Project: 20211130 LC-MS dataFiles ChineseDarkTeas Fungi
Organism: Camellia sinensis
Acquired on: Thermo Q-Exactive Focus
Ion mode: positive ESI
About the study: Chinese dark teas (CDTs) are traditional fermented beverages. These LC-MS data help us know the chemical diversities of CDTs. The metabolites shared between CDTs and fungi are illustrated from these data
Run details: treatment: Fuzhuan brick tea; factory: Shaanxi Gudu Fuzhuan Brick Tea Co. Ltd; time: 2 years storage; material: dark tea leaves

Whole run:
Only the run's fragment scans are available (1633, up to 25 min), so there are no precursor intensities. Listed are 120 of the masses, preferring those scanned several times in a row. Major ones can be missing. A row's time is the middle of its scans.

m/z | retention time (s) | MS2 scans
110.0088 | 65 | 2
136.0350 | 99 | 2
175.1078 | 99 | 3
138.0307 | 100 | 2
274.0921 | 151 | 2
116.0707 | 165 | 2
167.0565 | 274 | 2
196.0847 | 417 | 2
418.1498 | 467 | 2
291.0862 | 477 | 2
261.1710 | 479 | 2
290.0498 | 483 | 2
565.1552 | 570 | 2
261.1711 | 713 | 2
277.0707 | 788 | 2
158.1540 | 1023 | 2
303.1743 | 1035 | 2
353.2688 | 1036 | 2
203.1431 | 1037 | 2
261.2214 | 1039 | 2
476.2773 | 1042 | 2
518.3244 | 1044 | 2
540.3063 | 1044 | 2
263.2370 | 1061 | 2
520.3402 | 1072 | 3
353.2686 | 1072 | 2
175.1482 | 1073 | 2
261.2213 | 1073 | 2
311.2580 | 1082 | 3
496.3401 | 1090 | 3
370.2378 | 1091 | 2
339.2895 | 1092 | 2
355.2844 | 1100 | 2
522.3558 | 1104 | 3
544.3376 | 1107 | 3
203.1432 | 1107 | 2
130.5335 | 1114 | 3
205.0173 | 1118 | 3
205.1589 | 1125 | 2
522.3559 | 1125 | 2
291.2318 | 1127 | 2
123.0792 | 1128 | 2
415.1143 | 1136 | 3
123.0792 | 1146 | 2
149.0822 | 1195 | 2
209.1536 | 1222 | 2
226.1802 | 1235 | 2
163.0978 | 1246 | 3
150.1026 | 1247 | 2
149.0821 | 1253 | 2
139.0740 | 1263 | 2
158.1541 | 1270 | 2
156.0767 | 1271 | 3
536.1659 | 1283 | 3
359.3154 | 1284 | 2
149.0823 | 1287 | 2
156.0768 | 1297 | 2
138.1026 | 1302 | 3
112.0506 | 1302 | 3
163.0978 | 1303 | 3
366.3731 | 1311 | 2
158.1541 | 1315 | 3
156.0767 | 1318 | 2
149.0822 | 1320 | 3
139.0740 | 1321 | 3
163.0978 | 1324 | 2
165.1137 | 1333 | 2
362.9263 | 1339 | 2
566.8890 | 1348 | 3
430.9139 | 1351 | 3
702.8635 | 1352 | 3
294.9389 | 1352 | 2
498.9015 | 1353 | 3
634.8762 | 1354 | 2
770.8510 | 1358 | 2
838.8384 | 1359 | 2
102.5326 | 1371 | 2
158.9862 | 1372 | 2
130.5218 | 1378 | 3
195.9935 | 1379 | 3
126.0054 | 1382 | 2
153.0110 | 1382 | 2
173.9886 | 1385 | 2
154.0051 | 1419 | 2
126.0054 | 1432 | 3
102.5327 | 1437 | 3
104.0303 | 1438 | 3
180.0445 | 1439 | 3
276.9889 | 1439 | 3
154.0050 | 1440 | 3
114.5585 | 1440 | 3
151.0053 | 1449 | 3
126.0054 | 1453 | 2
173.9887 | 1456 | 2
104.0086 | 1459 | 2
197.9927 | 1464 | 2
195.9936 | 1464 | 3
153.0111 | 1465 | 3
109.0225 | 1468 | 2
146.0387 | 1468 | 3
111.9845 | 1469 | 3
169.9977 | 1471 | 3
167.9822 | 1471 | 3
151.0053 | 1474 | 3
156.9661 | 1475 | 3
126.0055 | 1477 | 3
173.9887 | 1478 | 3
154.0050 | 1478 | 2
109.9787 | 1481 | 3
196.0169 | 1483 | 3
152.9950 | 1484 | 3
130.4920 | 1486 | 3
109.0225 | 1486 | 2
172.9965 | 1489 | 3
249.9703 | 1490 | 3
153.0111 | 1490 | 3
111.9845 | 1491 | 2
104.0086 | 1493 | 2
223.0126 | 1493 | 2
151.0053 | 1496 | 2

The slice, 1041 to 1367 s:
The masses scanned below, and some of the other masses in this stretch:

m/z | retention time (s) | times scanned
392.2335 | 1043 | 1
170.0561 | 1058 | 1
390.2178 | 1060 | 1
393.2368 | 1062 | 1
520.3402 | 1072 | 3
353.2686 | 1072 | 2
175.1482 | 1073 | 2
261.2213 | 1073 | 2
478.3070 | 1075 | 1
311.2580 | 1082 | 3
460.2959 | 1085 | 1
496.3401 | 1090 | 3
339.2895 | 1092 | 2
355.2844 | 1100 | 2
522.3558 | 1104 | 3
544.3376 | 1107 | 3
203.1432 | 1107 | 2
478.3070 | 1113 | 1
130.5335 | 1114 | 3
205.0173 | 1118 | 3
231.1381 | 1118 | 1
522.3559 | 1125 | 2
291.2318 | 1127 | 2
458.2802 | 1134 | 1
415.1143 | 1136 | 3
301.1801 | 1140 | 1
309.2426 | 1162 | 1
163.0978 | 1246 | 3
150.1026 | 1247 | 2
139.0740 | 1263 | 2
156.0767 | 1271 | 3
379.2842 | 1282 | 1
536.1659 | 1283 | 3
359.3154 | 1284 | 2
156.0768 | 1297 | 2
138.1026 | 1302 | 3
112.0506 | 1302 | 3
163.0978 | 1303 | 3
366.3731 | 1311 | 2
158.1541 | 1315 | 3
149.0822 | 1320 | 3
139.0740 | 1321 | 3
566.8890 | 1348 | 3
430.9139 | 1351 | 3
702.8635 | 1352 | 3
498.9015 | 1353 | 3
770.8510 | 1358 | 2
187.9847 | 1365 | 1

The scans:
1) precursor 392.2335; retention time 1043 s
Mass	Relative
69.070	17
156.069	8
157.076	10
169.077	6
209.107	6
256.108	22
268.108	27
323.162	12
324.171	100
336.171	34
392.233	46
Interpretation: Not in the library, but it fragments like neoechinulin A (C=CC(C)(C)c1[nH]c2ccccc2c1C=C1NC(=O)C(C)NC1=O) offset by +68.0626 = +C5H8. Formula C24H29N3O2, [M+H]+. The link is tentative.
Peak formulas, by exact mass:
m/z 69.070 C5H9+
m/z 157.076 C10H9N2+
m/z 169.077 C11H9N2+
m/z 256.108 C14H14N3O2+
m/z 268.108 C15H14N3O2+
m/z 324.171 C19H22N3O2+ (loss of C5H8)
m/z 336.171 C20H22N3O2+ (loss of C4H8)
m/z 392.233 C24H30N3O2+ precursor

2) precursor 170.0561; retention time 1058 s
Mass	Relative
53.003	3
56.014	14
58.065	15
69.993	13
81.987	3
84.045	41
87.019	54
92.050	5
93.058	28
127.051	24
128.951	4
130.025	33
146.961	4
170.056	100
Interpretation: The ion is C6H8N3O3+.
Peak formulas, by exact mass:
m/z 53.003 C3HO+
m/z 56.014 C2H2NO+
m/z 58.065 C3H8N+
m/z 69.993 C2NO2+
m/z 84.045 C4H6NO+ (loss of C2H2N2O2)
m/z 87.019 C2H3N2O2+ (loss of C4H5NO)
m/z 127.051 C5H7N2O2+ (loss of HNCO)
m/z 130.025 C3H4N3O3+ (loss of C3H4)
m/z 170.056 C6H8N3O3+ precursor

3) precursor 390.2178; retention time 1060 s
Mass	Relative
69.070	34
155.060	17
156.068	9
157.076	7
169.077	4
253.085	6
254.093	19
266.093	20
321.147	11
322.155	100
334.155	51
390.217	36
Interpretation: Ion C24H28N3O2+, likely [M+H]+ of C24H27N3O2; structure open.
Peak formulas, by exact mass:
m/z 69.070 C5H9+
m/z 155.060 C10H7N2+
m/z 157.076 C10H9N2+
m/z 169.077 C11H9N2+
m/z 254.093 C14H12N3O2+
m/z 266.093 C15H12N3O2+
m/z 321.147 C19H19N3O2+•
m/z 322.155 C19H20N3O2+ (loss of C5H8)
m/z 334.155 C20H20N3O2+ (loss of C4H8)
m/z 390.217 C24H28N3O2+ precursor
Chance of each structure for C24H27N3O2 [M+H]+:
C=CC(C)(C)c1[nH]c2c(CC=C(C)C)cccc2c1C=c1nc(O)c(=C)[nH]c1=O: 11%
C=CC(C)(C)c1[nH]c2ccc(CC=C(C)C)cc2c1C=c1nc(O)c(=C)[nH]c1=O: 5%
something else: 84%

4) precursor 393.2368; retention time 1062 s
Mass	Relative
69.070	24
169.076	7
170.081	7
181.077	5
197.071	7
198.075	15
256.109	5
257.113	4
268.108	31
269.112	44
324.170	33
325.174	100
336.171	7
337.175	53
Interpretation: The ion is C24H30N3O2+. What was isolated is the M+1 isotope of that ion.

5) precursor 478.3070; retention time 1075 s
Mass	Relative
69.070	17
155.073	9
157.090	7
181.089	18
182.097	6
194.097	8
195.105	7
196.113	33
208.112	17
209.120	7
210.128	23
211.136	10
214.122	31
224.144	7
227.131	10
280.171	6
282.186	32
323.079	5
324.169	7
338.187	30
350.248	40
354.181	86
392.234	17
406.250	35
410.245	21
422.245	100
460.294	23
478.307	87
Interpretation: Ion C29H40N3O3+, likely [M+H]+ of C29H39N3O3; structure open.
Peak formulas, by exact mass:
m/z 69.070 C5H9+
m/z 181.089 C13H11N+•
m/z 182.097 C13H12N+
m/z 194.097 C14H12N+
m/z 196.113 C14H14N+
m/z 208.112 C15H14N+
m/z 210.128 C15H16N+
m/z 214.122 C14H16NO+
m/z 224.144 C16H18N+
m/z 282.186 C19H24NO+
m/z 338.187 C20H24N3O2+
m/z 350.248 C24H32NO+
m/z 354.181 C20H24N3O3+
m/z 392.234 C24H30N3O2+ (loss of C5H10O)
m/z 406.250 C25H32N3O2+ (loss of C4H8O)
m/z 410.245 C24H32N3O3+ (loss of C5H8)
m/z 422.245 C25H32N3O3+ (loss of C4H8)
m/z 478.307 C29H40N3O3+ precursor

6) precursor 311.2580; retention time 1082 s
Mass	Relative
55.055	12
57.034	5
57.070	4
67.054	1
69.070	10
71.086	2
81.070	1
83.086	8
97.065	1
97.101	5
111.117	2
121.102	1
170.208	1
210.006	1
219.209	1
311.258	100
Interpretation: The ion is C19H35O3+. Class: Glycerolipids.
Peak formulas, by exact mass:
m/z 55.055 C4H7+
m/z 57.034 C3H5O+
m/z 57.070 C4H9+
m/z 67.054 C5H7+
m/z 69.070 C5H9+
m/z 71.086 C5H11+
m/z 81.070 C6H9+
m/z 83.086 C6H11+
m/z 97.065 C6H9O+
m/z 97.101 C7H13+
m/z 111.117 C8H15+
m/z 121.102 C9H13+
m/z 311.258 C19H35O3+ precursor

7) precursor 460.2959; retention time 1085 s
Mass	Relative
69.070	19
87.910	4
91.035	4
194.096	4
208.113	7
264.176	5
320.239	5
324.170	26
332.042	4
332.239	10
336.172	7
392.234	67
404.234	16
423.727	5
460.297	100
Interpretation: Ion C29H38N3O2+, likely [M+H]+ of C29H37N3O2; structure open.
Peak formulas, by exact mass:
m/z 69.070 C5H9+
m/z 194.096 C14H12N+
m/z 208.113 C15H14N+
m/z 264.176 C19H22N+
m/z 324.170 C19H22N3O2+
m/z 332.239 C24H30N+
m/z 336.172 C20H22N3O2+
m/z 392.234 C24H30N3O2+ (loss of C5H8)
m/z 404.234 C25H30N3O2+ (loss of C4H8)
m/z 460.297 C29H38N3O2+ precursor
Chance of each structure for C29H37N3O2 [M+H]+:
C=CC(C)(C)c1[nH]c2c(C=CC(=C)C)cc(CC=C(C)C)cc2c1CC1N=C(O)C(C)N=C1O (in silico): 7%
C=CC(C)(C)c1[nH]c2c(C=CC(=C)C)c(CC=C(C)C)ccc2c1CC1NC(=O)C(C)NC1=O (in silico): 5%
C=CC(C)(C)c1[nH]c2ccc(C=CC(=C)C)c(CC=C(C)C)c2c1CC1NC(=O)C(C)NC1=O (in silico): 3%
something else: 85%

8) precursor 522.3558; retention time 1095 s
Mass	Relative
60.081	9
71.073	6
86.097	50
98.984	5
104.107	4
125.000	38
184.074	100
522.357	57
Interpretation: Level 3: LPC 18:1 | C26H52NO7P | [M+H]+.
Peak formulas, by exact mass:
m/z 60.081 C3H10N+
m/z 86.097 C5H12N+
m/z 98.984 H4O4P+
m/z 104.107 C5H14NO+
m/z 125.000 C2H6O4P+
m/z 184.074 C5H15NO4P+
m/z 522.357 C26H53NO7P+ precursor

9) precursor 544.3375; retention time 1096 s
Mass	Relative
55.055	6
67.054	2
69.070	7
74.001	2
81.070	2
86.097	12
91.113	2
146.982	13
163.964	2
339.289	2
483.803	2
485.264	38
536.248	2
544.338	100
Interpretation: Comes out with scan 8, and together they fit one molecule, C26H52NO7P, as [M+H]+ there and [M+Na]+ here. The ion is then C26H52NNaO7P+.
Peak formulas, by exact mass:
m/z 55.055 C4H7+
m/z 67.054 C5H7+
m/z 69.070 C5H9+
m/z 81.070 C6H9+
m/z 86.097 C5H12N+
m/z 146.982 C2H5NaO4P+
m/z 339.289 C21H39O3+
m/z 485.264 C23H43NaO7P+ (loss of C3H9N)
m/z 544.338 C26H52NNaO7P+ precursor

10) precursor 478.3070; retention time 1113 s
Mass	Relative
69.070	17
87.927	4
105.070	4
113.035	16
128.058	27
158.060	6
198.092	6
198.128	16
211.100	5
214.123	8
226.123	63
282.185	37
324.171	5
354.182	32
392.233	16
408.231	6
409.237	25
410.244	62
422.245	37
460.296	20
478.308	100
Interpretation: Ion C29H40N3O3+, likely [M+H]+ of C29H39N3O3; structure open.
Peak formulas, by exact mass:
m/z 69.070 C5H9+
m/z 105.070 C8H9+
m/z 113.035 C4H5N2O2+
m/z 158.060 C10H8NO+
m/z 198.092 C13H12NO+
m/z 198.128 C14H16N+
m/z 214.123 C14H16NO+
m/z 226.123 C15H16NO+
m/z 282.185 C19H24NO+
m/z 324.171 C19H22N3O2+
m/z 354.182 C20H24N3O3+
m/z 392.233 C24H30N3O2+ (loss of C5H10O)
m/z 409.237 C24H31N3O3+•
m/z 410.244 C24H32N3O3+ (loss of C5H8)
m/z 422.245 C25H32N3O3+ (loss of C4H8)
m/z 460.296 C29H38N3O2+ (loss of H2O)
m/z 478.308 C29H40N3O3+ precursor

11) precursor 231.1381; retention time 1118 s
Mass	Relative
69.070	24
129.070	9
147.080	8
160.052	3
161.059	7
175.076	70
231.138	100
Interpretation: The ion is C15H19O2+.
Peak formulas, by exact mass:
m/z 69.070 C5H9+
m/z 129.070 C10H9+
m/z 147.080 C10H11O+ (loss of C5H8O)
m/z 161.059 C10H9O2+ (loss of C5H10)
m/z 175.076 C11H11O2+ (loss of C4H8)
m/z 231.138 C15H19O2+ precursor

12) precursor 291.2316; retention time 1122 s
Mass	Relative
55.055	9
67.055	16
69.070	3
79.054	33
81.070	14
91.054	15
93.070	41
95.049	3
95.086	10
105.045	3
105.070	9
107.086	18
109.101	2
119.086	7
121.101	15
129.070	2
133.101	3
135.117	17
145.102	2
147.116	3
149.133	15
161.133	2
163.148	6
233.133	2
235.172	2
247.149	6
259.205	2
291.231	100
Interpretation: The ion is C19H31O2+. Class: Fatty Acyls.
Peak formulas, by exact mass:
m/z 55.055 C4H7+
m/z 67.055 C5H7+
m/z 69.070 C5H9+
m/z 79.054 C6H7+
m/z 81.070 C6H9+
m/z 91.054 C7H7+
m/z 93.070 C7H9+
m/z 95.049 C6H7O+
m/z 95.086 C7H11+
m/z 105.070 C8H9+
m/z 107.086 C8H11+
m/z 109.101 C8H13+
m/z 119.086 C9H11+
m/z 121.101 C9H13+
m/z 129.070 C10H9+
m/z 133.101 C10H13+
m/z 135.117 C10H15+
m/z 145.102 C11H13+
m/z 147.116 C11H15+
m/z 149.133 C11H17+
m/z 161.133 C12H17+
m/z 163.148 C12H19+
m/z 291.231 C19H31O2+ precursor

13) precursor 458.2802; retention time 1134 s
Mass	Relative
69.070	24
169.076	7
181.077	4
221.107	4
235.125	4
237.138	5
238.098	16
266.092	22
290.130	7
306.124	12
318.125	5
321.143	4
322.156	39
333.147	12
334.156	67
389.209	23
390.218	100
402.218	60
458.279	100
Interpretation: Ion C29H36N3O2+, likely [M+H]+ of C29H35N3O2; structure open. Class: Indoles and derivatives.
Peak formulas, by exact mass:
m/z 69.070 C5H9+
m/z 169.076 C11H9N2+
m/z 181.077 C12H9N2+
m/z 221.107 C15H13N2+
m/z 238.098 C14H12N3O+
m/z 266.092 C15H12N3O2+
m/z 290.130 C18H16N3O+
m/z 306.124 C18H16N3O2+
m/z 318.125 C19H16N3O2+
m/z 322.156 C19H20N3O2+
m/z 333.147 C20H19N3O2+•
m/z 334.156 C20H20N3O2+
m/z 390.218 C24H28N3O2+ (loss of C5H8)
m/z 402.218 C25H28N3O2+ (loss of C4H8)
m/z 458.279 C29H36N3O2+ precursor
Chance of each structure for C29H35N3O2 [M+H]+:
C=CC(C)(C)c1[nH]c2c(CC=C(C)C)cc(CC=C(C)C)cc2c1C=c1nc(O)c(=C)[nH]c1=O: 8%
C=CC(C)(C)c1[nH]c2ccc(CC=C(C)C)c(CC=C(C)C)c2c1C=c1nc(O)c(=C)[nH]c1=O: 3%
something else: 89%

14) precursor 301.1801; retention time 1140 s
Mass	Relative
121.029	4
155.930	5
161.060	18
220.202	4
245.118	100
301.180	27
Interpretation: [M+H]+ of C19H24O3, probably CCCC=CC=Cc1c(O)cc(C=CC(C)C)c(O)c1C=O.
Peak formulas, by exact mass:
m/z 121.029 C7H5O2+
m/z 161.060 C10H9O2+
m/z 245.118 C15H17O3+ (loss of C4H8)
m/z 301.180 C19H25O3+ precursor
Chance of each structure for C19H24O3 [M+H]+:
CCCC=CC=Cc1c(O)cc(C=CC(C)C)c(O)c1C=O: 84%
something else: 16%

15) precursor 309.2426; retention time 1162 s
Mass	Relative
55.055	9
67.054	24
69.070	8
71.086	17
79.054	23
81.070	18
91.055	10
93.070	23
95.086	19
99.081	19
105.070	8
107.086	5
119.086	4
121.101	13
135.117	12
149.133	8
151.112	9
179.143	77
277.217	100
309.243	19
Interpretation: The ion is C19H33O3+. Class: Fatty Acyls.
Peak formulas, by exact mass:
m/z 55.055 C4H7+
m/z 67.054 C5H7+
m/z 69.070 C5H9+
m/z 71.086 C5H11+
m/z 79.054 C6H7+
m/z 81.070 C6H9+
m/z 91.055 C7H7+
m/z 93.070 C7H9+
m/z 95.086 C7H11+
m/z 99.081 C6H11O+
m/z 105.070 C8H9+
m/z 107.086 C8H11+
m/z 119.086 C9H11+
m/z 121.101 C9H13+
m/z 135.117 C10H15+
m/z 149.133 C11H17+
m/z 151.112 C10H15O+
m/z 179.143 C12H19O+
m/z 277.217 C18H29O2+ (loss of CH4O)
m/z 309.243 C19H33O3+ precursor

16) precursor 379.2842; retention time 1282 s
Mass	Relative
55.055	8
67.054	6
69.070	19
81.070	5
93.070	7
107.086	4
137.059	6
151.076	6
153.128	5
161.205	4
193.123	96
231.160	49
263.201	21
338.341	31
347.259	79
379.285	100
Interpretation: Tentative composition C23H39O4+.
Peak formulas, by exact mass:
m/z 55.055 C4H7+
m/z 67.054 C5H7+
m/z 69.070 C5H9+
m/z 81.070 C6H9+
m/z 93.070 C7H9+
m/z 107.086 C8H11+
m/z 137.059 C8H9O2+
m/z 151.076 C9H11O2+
m/z 153.128 C10H17O+
m/z 193.123 C12H17O2+
m/z 231.160 C12H23O4+
m/z 263.201 C17H27O2+
m/z 347.259 C22H35O3+ (loss of CH4O)
m/z 379.285 C23H39O4+ precursor

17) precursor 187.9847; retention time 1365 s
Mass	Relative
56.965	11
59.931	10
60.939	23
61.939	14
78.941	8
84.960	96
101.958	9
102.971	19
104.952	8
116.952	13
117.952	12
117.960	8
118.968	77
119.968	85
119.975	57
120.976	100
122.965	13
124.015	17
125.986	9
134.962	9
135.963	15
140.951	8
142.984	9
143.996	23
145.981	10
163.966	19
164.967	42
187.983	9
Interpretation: Likely inorganic or metal-containing ion.

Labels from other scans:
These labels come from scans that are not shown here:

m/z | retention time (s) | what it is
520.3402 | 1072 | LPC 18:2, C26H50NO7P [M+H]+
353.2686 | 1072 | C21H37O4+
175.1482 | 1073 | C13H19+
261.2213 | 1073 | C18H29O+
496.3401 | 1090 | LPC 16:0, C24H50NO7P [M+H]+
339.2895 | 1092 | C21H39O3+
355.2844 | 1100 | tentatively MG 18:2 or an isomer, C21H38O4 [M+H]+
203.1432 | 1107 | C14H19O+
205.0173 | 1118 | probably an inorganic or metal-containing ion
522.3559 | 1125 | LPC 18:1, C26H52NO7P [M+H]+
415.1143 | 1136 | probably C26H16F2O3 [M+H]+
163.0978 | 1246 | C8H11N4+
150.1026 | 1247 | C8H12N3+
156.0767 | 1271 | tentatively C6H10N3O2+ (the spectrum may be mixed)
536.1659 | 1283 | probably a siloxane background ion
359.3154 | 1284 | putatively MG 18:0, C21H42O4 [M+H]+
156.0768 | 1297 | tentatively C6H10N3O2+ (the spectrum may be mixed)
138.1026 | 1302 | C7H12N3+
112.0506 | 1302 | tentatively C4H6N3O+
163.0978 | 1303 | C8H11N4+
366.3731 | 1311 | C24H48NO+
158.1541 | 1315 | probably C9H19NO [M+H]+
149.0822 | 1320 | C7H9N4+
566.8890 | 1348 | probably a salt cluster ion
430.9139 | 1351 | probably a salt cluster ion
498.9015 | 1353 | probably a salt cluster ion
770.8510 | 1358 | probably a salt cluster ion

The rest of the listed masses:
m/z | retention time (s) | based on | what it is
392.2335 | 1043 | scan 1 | probably C24H29N3O2 [M+H]+
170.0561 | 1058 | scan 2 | C6H8N3O3+
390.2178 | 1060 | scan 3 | probably C24H27N3O2 [M+H]+
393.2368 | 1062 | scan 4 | perhaps an isotope peak of C24H30N3O2+
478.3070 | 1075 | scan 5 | probably C29H39N3O3 [M+H]+
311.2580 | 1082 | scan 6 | C19H35O3+
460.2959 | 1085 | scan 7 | probably C29H37N3O2 [M+H]+
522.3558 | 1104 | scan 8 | LPC 18:1, C26H52NO7P [M+H]+
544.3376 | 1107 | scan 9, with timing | probably [M+Na]+ of the molecule that gives 522.3558 (LPC 18:1)
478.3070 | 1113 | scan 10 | probably C29H39N3O3 [M+H]+
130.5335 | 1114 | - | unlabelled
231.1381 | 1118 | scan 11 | C15H19O2+
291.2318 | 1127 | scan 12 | C19H31O2+
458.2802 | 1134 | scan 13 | probably C29H35N3O2 [M+H]+
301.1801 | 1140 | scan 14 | likely CCCC=CC=Cc1c(O)cc(C=CC(C)C)c(O)c1C=O, C19H24O3 [M+H]+
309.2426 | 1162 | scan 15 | C19H33O3+
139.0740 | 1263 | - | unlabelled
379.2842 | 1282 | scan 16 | tentatively C23H39O4+
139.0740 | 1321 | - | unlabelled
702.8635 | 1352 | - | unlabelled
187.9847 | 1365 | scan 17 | probably an inorganic or metal-containing ion

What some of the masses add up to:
- At 1104 s, 2 masses probably come from one molecule, LPC 18:1 (C26H52NO7P): 522.3558 [M+H]+ and 544.3376 [M+Na]+.